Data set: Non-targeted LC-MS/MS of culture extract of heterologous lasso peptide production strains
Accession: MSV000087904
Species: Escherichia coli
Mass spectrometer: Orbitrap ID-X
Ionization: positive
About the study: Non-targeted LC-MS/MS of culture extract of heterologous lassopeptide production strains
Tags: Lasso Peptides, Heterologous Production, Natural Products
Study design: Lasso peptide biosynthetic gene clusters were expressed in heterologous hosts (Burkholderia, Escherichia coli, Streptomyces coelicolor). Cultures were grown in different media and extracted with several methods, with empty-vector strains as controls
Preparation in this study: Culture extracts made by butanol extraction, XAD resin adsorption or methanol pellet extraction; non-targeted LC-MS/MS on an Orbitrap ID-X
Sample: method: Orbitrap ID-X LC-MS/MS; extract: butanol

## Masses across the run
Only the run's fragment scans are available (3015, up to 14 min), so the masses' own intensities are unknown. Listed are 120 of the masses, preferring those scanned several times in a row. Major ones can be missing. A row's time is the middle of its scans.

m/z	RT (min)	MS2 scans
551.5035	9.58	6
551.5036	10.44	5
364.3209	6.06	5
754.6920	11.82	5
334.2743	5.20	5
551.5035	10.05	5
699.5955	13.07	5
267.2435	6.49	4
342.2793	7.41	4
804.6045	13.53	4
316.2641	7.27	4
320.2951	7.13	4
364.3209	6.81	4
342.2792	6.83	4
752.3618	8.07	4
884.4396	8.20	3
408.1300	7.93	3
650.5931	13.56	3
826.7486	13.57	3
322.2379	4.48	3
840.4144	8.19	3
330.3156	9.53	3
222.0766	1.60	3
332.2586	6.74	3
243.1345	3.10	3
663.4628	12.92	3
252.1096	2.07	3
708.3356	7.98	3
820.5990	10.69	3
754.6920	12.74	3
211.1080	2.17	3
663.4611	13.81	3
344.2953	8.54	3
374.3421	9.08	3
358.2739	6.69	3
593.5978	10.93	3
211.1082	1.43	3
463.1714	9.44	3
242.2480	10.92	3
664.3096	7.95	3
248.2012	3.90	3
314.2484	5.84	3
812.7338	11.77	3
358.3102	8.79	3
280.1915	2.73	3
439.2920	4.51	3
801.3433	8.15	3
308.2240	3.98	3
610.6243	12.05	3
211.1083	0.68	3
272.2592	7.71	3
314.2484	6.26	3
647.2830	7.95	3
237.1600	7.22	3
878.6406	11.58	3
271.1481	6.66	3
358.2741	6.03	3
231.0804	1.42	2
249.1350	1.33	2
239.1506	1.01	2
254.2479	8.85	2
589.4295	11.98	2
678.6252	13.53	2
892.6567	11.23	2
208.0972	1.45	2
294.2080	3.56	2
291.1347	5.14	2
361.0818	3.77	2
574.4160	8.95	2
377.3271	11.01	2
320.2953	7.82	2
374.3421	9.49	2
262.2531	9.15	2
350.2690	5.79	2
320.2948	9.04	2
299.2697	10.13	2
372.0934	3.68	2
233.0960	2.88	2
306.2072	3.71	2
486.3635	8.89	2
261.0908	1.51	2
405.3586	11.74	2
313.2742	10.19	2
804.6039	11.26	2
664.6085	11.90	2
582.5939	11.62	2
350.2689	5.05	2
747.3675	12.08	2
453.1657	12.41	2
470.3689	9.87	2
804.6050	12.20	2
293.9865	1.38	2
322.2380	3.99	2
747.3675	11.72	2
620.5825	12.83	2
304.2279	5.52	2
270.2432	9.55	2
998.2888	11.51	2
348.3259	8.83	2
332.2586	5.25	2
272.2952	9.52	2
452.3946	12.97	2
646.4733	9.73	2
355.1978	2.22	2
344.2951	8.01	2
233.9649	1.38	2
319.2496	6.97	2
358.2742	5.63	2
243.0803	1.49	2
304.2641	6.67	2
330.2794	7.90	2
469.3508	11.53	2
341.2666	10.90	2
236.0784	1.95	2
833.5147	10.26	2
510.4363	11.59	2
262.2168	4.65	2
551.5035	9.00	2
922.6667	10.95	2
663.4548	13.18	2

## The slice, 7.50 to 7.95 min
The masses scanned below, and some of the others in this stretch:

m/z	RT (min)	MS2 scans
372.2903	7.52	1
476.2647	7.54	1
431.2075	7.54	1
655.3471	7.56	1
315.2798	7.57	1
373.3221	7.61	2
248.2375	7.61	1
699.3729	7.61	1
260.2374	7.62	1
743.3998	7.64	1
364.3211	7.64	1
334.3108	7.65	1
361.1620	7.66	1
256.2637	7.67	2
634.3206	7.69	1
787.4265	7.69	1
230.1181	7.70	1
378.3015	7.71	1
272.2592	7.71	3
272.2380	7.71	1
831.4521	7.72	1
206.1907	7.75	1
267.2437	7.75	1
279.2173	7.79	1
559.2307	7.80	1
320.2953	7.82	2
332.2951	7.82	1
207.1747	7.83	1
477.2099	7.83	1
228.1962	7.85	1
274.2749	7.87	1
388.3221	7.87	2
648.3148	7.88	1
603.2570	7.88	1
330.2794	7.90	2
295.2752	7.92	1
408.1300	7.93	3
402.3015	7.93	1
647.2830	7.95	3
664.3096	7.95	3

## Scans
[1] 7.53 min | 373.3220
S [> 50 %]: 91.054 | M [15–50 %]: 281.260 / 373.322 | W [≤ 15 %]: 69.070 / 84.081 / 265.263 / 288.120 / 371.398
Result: Candidate ion formulas, none certain: C24H41N2O+, score 0.80. If right, neutral C24H40N2O, [M+H]+. Assuming C24H41N2O+: fragment formulas: 265.263 C17H33N2+, 91.054 C7H7+, 84.081 C5H10N+, 69.070 C5H9+.

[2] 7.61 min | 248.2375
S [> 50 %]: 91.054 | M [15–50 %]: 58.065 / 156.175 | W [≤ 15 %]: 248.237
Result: Likely Benzyl-dimethyl-octylammonium, CCCCCCCC[N+](C)(C)Cc1ccccc1 (C17H30N, [M]+). Confidence 0.77.
Peak assignments: 58.065: C3H8N+ dimethyliminium | 91.054: C7H7+ benzyl/tropylium | 156.175: C10H22N+ (loss of C7H8) | 248.237: C17H30N+ precursor
Chance of each structure for C17H30N [M]+: Benzyl-dimethyl-octylammonium, CCCCCCCC[N+](C)(C)Cc1ccccc1 (77%) | something else (23%)

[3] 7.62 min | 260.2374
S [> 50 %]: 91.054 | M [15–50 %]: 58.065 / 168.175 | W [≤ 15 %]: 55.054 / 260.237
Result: C18H30N+; most likely C18H29N as [M+H]+. No structure assigned. Confidence 0.93.
Peak assignments: 58.065: C3H8N+ | 91.054: C7H7+ (loss of C11H23N) | 168.175: C11H22N+ (loss of C7H8) | 260.237: C18H30N+ precursor
Chance of each structure for C18H29N [M+H]+: N-benzyl-5-cyclohexylpentan-1-amine, c1ccc(CNCCCCCC2CCCCC2)cc1 (6%) | N-benzyl-N-methyldec-9-en-1-amine, C=CCCCCCCCCN(C)Cc1ccccc1 (4%) | something else (90%)

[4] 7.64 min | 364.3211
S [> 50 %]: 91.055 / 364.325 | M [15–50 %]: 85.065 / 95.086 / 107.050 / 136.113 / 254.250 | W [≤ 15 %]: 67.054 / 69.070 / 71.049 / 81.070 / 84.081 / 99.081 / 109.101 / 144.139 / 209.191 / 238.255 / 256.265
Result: Candidate ion formulas, none certain: C23H42NO2+, score 0.55. If right, neutral C23H41NO2, [M+H]+. Assuming C23H42NO2+: fragment formulas: 144.139 C8H18NO+, 109.101 C8H13+, 107.050 C7H7O+, 99.081 C6H11O+, 95.086 C7H11+, 91.055 C7H7+, 85.065 C5H9O+, 84.081 C5H10N+, 81.070 C6H9+, 71.049 C4H7O+, 69.070 C5H9+, 67.054 C5H7+.

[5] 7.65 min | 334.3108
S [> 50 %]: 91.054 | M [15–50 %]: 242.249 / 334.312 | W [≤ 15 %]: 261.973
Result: Ion formula C22H40NO+; adduct and structure open. Confidence 1.00. Likely class: Benzene and substituted derivatives.
Peak assignments: 91.054: C7H7+ | 242.249: C15H32NO+ (loss of C7H8) | 334.312: C22H40NO+ precursor

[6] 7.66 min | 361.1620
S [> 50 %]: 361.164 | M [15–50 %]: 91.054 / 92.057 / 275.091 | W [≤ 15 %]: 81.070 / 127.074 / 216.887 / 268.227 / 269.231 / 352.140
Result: Small ions: 91.054 C7H7+, 81.070 C6H9+. Often a marker: 91.054 (benzyl or tropylium); isomers are possible.

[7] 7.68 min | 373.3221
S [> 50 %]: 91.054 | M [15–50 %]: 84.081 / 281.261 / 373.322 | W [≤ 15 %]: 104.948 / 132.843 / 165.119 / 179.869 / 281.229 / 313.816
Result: Ion formula probably C24H41N2O+. This ion alone may not settle the call. Confidence 0.89.
Peak assignments: 84.081: C5H10N+ | 91.054: C7H7+ | 373.322: C24H41N2O+ precursor

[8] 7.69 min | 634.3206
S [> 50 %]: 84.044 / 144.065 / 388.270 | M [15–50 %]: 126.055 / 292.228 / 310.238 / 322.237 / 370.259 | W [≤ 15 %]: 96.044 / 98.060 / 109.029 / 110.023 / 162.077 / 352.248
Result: Candidate ion formulas, none certain: C31H49NNaO11+, score 0.27. Small ions: 144.065 C6H10NO3+, 126.055 C6H8NO2+, 96.044 C5H6NO+, 84.044 C4H6NO+. Often a marker: 84.044 (glutamate or glutamine fragment); isomers are possible.

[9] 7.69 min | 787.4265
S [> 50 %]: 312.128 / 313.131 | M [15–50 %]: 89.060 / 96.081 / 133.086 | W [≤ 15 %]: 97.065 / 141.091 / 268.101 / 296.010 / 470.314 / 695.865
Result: Small ions: 141.091 C8H13O2+, 133.086 C6H13O3+, 96.081 C6H10N+, 89.060 C4H9O2+. Often a marker: 133.086 (polyethylene glycol unit), 89.060 (polyethylene glycol unit); isomers are possible.

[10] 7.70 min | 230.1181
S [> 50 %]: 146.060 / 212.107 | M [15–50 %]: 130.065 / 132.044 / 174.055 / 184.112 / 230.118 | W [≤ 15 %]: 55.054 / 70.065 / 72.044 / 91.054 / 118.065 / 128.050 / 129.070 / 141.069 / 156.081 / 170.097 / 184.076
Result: Ion formula C14H16NO2+; adduct and structure open. Confidence 1.00.
Peak assignments: 55.054: C4H7+ (loss of C10H9NO2) | 70.065: C4H8N+ (loss of C10H8O2) | 72.044: C3H6NO+ (loss of C11H10O) | 118.065: C8H8N+ (loss of C6H8O2) | 129.070: C10H9+ (loss of C4H7NO2) | 130.065: C9H8N+ (loss of C5H8O2) | 132.044: C8H6NO+ (loss of C6H10O) | 141.069: C11H9+ (loss of C3H7NO2) | 146.060: C9H8NO+ (loss of C5H8O) | 156.081: C11H10N+ (loss of C3H6O2) | 170.097: C12H12N+ (loss of C2H4O2) | 174.055: C10H8NO2+ (loss of C4H8) | 184.076: C12H10NO+ (loss of C2H6O) | 184.112: C13H14N+ (loss of CH2O2) | 212.107: C14H14NO+ (loss of H2O) | 230.118: C14H16NO2+ precursor

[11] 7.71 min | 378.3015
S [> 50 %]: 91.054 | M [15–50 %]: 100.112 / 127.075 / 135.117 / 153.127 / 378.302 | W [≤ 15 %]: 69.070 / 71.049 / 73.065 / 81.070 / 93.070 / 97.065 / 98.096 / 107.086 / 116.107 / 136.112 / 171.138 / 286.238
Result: Ion formula C23H40NO3+; adduct and structure open. Confidence 1.00.
Peak assignments: 69.070: C5H9+ | 71.049: C4H7O+ | 73.065: C4H9O+ | 81.070: C6H9+ | 91.054: C7H7+ | 97.065: C6H9O+ | 98.096: C6H12N+ | 100.112: C6H14N+ | 107.086: C8H11+ | 116.107: C6H14NO+ | 127.075: C7H11O2+ | 135.117: C10H15+ | 136.112: C9H14N+ | 153.127: C10H17O+ | 171.138: C10H19O2+ | 378.302: C23H40NO3+ precursor

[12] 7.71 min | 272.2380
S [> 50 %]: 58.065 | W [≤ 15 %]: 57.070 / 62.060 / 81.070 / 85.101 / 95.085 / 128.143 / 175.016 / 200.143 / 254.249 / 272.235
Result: Level 4: C19H30N+.
Peak assignments: 57.070: C4H9+ | 58.065: C3H8N+ | 85.101: C6H13+ (loss of C13H17N) | 128.143: C8H18N+ (loss of C11H12) | 200.143: C14H18N+ (loss of C5H12) | 272.235: C19H30N+ precursor

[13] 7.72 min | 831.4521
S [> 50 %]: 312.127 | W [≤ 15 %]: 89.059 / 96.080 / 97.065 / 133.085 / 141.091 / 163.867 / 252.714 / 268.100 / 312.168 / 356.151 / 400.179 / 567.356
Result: Small ions: 141.091 C8H13O2+, 133.085 C6H13O3+, 96.080 C6H10N+, 89.059 C4H9O2+.

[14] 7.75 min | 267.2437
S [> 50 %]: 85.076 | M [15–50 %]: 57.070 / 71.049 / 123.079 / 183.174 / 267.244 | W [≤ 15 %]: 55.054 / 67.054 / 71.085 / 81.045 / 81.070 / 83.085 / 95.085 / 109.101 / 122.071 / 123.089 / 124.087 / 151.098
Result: Ion formula probably C16H31N2O+. Confidence 0.75.
Peak assignments: 55.054: C4H7+ | 57.070: C4H9+ | 67.054: C5H7+ | 71.049: C4H7O+ (loss of C12H24N2) | 71.085: C5H11+ (loss of C11H20N2O) | 81.070: C6H9+ (loss of C10H22N2O) | 85.076: C4H9N2+ (loss of C12H22O) | 95.085: C7H11+ (loss of C9H20N2O) | 109.101: C8H13+ (loss of C8H18N2O) | 183.174: C12H23O+ (loss of C4H8N2) | 267.244: C16H31N2O+ precursor
Chance of each structure for C16H30N2O [M+H]+: N-(3-cyanopropyl)dodecanamide, CCCCCCCCCCCC(=O)NCCCC#N (12%) | CCCCCCCCCCCC(=O)NC(=N)C1CC1 (in silico) (4%) | something else (84%)

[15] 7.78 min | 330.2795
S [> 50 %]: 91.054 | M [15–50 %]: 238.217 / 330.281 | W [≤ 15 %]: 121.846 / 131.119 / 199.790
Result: Ion formula C22H36NO+; adduct and structure open. Confidence 1.00.
Peak assignments: 91.054: C7H7+ | 238.217: C15H28NO+ (loss of C7H8) | 330.281: C22H36NO+ precursor
Chance of each structure for C22H36NO [M]+: CC1(C)C2CCC(CCOCC[N+](C)(C)Cc3ccccc3)C1C2 (10%) | something else (90%)

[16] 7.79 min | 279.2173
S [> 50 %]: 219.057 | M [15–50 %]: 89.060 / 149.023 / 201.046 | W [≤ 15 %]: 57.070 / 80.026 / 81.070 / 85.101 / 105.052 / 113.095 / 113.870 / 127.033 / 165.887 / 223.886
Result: Small ions: 89.060 C4H9O2+, 85.101 C6H13+, 57.070 C4H9+. Often a marker: 89.060 (polyethylene glycol unit); isomers are possible.

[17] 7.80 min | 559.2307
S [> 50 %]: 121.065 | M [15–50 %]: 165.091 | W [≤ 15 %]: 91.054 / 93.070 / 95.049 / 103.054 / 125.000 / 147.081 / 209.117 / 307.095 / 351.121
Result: C26H40O11P+; most likely C26H39O11P as [M+H]+. No structure assigned. Confidence 0.81.
Peak assignments: 93.070: C7H9+ | 95.049: C6H7O+ | 121.065: C8H9O+ | 147.081: C10H11O+ | 165.091: C10H13O2+ | 209.117: C12H17O3+
Chance of each structure for C26H39O11P [M+H]+: O=P(O)(OCCOCCOCCOCCOc1ccccc1)OCCOCCOCCOc1ccccc1 (in silico) (16%) | something else (84%)

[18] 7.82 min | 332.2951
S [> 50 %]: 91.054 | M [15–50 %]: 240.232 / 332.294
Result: C22H38NO+; most likely C22H37NO as [M+H]+. No structure assigned. Confidence 0.82.
Peak assignments: 91.054: C7H7+ | 240.232: C15H30NO+ (loss of C7H8) | 332.294: C22H38NO+ precursor
Chance of each structure for C22H37NO [M+H]+: N-Benzylpentadecanamide, CCCCCCCCCCCCCCC(=O)NCc1ccccc1 (15%) | something else (85%)

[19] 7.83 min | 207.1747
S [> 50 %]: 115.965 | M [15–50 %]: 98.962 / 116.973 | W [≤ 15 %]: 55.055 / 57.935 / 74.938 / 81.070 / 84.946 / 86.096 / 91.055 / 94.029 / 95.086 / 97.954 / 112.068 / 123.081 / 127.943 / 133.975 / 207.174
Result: Ion formula probably C14H23O+. This ion alone may not settle the call. Some main peaks are unassigned, so the spectrum may be mixed.

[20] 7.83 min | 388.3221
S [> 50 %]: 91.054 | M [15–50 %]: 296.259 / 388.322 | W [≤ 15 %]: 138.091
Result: Ion formula C25H42NO2+; adduct and structure open. Confidence 1.00.
Peak assignments: 91.054: C7H7+ | 138.091: C8H12NO+ | 296.259: C18H34NO2+ (loss of C7H8) | 388.322: C25H42NO2+ precursor
Chance of each structure for C25H42NO2 [M]+: C=C(C)C(=O)OCCCCCCCCCCCC[N+](C)(C)Cc1ccccc1 (28%) | something else (72%)

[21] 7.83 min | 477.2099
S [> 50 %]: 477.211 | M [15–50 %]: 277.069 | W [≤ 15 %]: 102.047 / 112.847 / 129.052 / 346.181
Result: Ion formula probably C23H34NaO9+.

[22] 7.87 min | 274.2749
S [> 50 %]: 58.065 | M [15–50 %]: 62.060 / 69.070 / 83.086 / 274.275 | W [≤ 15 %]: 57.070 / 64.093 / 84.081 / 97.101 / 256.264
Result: C16H36NO2+; most likely C16H35NO2 as [M+H]+. No structure assigned. Confidence 0.83.
Peak assignments: 57.070: C4H9+ | 58.065: C3H8N+ | 62.060: C2H8NO+ | 69.070: C5H9+ | 83.086: C6H11+ | 84.081: C5H10N+ | 97.101: C7H13+ | 274.275: C16H36NO2+ precursor
Chance of each structure for C16H35NO2 [M+H]+: 2-hydroxy-N,N-dimethyltetradecan-1-amine oxide, CCCCCCCCCCCCC(O)C[N+](C)(C)[O-] (10%) | 14-hydroxy-N,N-dimethyltetradecan-1-amine oxide, C[N+](C)([O-])CCCCCCCCCCCCCCO (10%) | something else (80%)

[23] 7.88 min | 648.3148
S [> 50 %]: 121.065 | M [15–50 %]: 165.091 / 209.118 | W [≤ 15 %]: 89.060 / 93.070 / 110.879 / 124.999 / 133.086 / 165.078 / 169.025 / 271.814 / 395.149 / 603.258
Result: Candidate ion formulas, none certain: C30H51NO12P+, score 0.22. Small ions: 121.065 C8H9O+, 93.070 C7H9+, 89.060 C4H9O2+.

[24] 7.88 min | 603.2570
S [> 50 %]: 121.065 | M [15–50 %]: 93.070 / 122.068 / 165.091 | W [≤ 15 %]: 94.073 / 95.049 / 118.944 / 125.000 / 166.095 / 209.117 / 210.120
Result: Ion formula probably C28H44O12P+. Confidence 0.81. Likely class: Phenol ethers.
Peak assignments: 93.070: C7H9+ | 95.049: C6H7O+ | 121.065: C8H9O+ | 125.000: C2H6O4P+ | 165.091: C10H13O2+ | 209.117: C12H17O3+

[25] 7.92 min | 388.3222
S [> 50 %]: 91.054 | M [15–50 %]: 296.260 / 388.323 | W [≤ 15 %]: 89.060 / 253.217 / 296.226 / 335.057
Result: C25H42NO2+; most likely C25H42NO2 as [M]+. No structure assigned. Confidence 0.86.
Peak assignments: 91.054: C7H7+ | 388.323: C25H42NO2+ precursor

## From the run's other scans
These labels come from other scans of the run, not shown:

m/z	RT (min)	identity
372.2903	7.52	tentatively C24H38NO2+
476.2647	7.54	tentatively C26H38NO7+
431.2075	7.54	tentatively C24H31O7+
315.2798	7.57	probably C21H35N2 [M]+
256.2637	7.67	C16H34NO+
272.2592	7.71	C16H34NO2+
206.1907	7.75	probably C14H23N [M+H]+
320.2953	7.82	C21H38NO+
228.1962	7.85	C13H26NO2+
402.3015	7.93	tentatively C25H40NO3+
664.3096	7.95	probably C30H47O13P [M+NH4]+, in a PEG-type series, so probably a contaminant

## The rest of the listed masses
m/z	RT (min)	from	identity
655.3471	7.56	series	probably a PEG-type polymer or detergent, one of a series 44.026 Da apart in neutral mass
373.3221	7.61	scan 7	tentatively C24H41N2O+
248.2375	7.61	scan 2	likely Benzyl-dimethyl-octylammonium, C17H30N [M]+, usually a lab contaminant
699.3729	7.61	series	probably a PEG-type polymer or detergent, one of a series 44.026 Da apart in neutral mass
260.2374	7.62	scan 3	probably C18H29N [M+H]+
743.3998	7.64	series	probably a PEG-type polymer or detergent, one of a series 44.026 Da apart in neutral mass
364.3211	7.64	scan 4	no label
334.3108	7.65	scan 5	C22H40NO+
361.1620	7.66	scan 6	no label
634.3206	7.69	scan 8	no label
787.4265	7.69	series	probably a PEG-type polymer or detergent, one of a series 44.026 Da apart in neutral mass
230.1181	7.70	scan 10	C14H16NO2+
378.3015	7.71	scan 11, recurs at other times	C23H40NO3+ (perhaps background, or a peak's tail)
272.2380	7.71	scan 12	C19H30N+
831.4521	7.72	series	probably a PEG-type polymer or detergent, one of a series 44.026 Da apart in neutral mass
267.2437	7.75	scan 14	tentatively C16H31N2O+
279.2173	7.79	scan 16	no label
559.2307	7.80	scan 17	probably C26H39O11P [M+H]+, in a PEG-type series, so probably a contaminant
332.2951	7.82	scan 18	probably C22H37NO [M+H]+
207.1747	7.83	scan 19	tentatively C14H23O+ (the spectrum may be mixed)
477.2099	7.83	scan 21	tentatively C23H34NaO9+
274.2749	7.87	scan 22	probably C16H35NO2 [M+H]+
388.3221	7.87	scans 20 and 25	probably C25H42NO2 [M]+
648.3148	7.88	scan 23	no label
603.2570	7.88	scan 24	tentatively C28H44O12P+, in a PEG-type series, so probably a contaminant
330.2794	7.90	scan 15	C22H36NO+
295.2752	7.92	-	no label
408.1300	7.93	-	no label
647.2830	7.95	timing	probably [M+H]+ of the molecule that gives 664.3096 (C30H47O13P), in a PEG-type series, so probably a contaminant

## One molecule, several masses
- At 7.95 min, 2 masses probably come from one molecule, C30H47O13P, in a PEG-type series, so probably a contaminant: 664.3096 [M+NH4]+ and 647.2830 [M+H]+.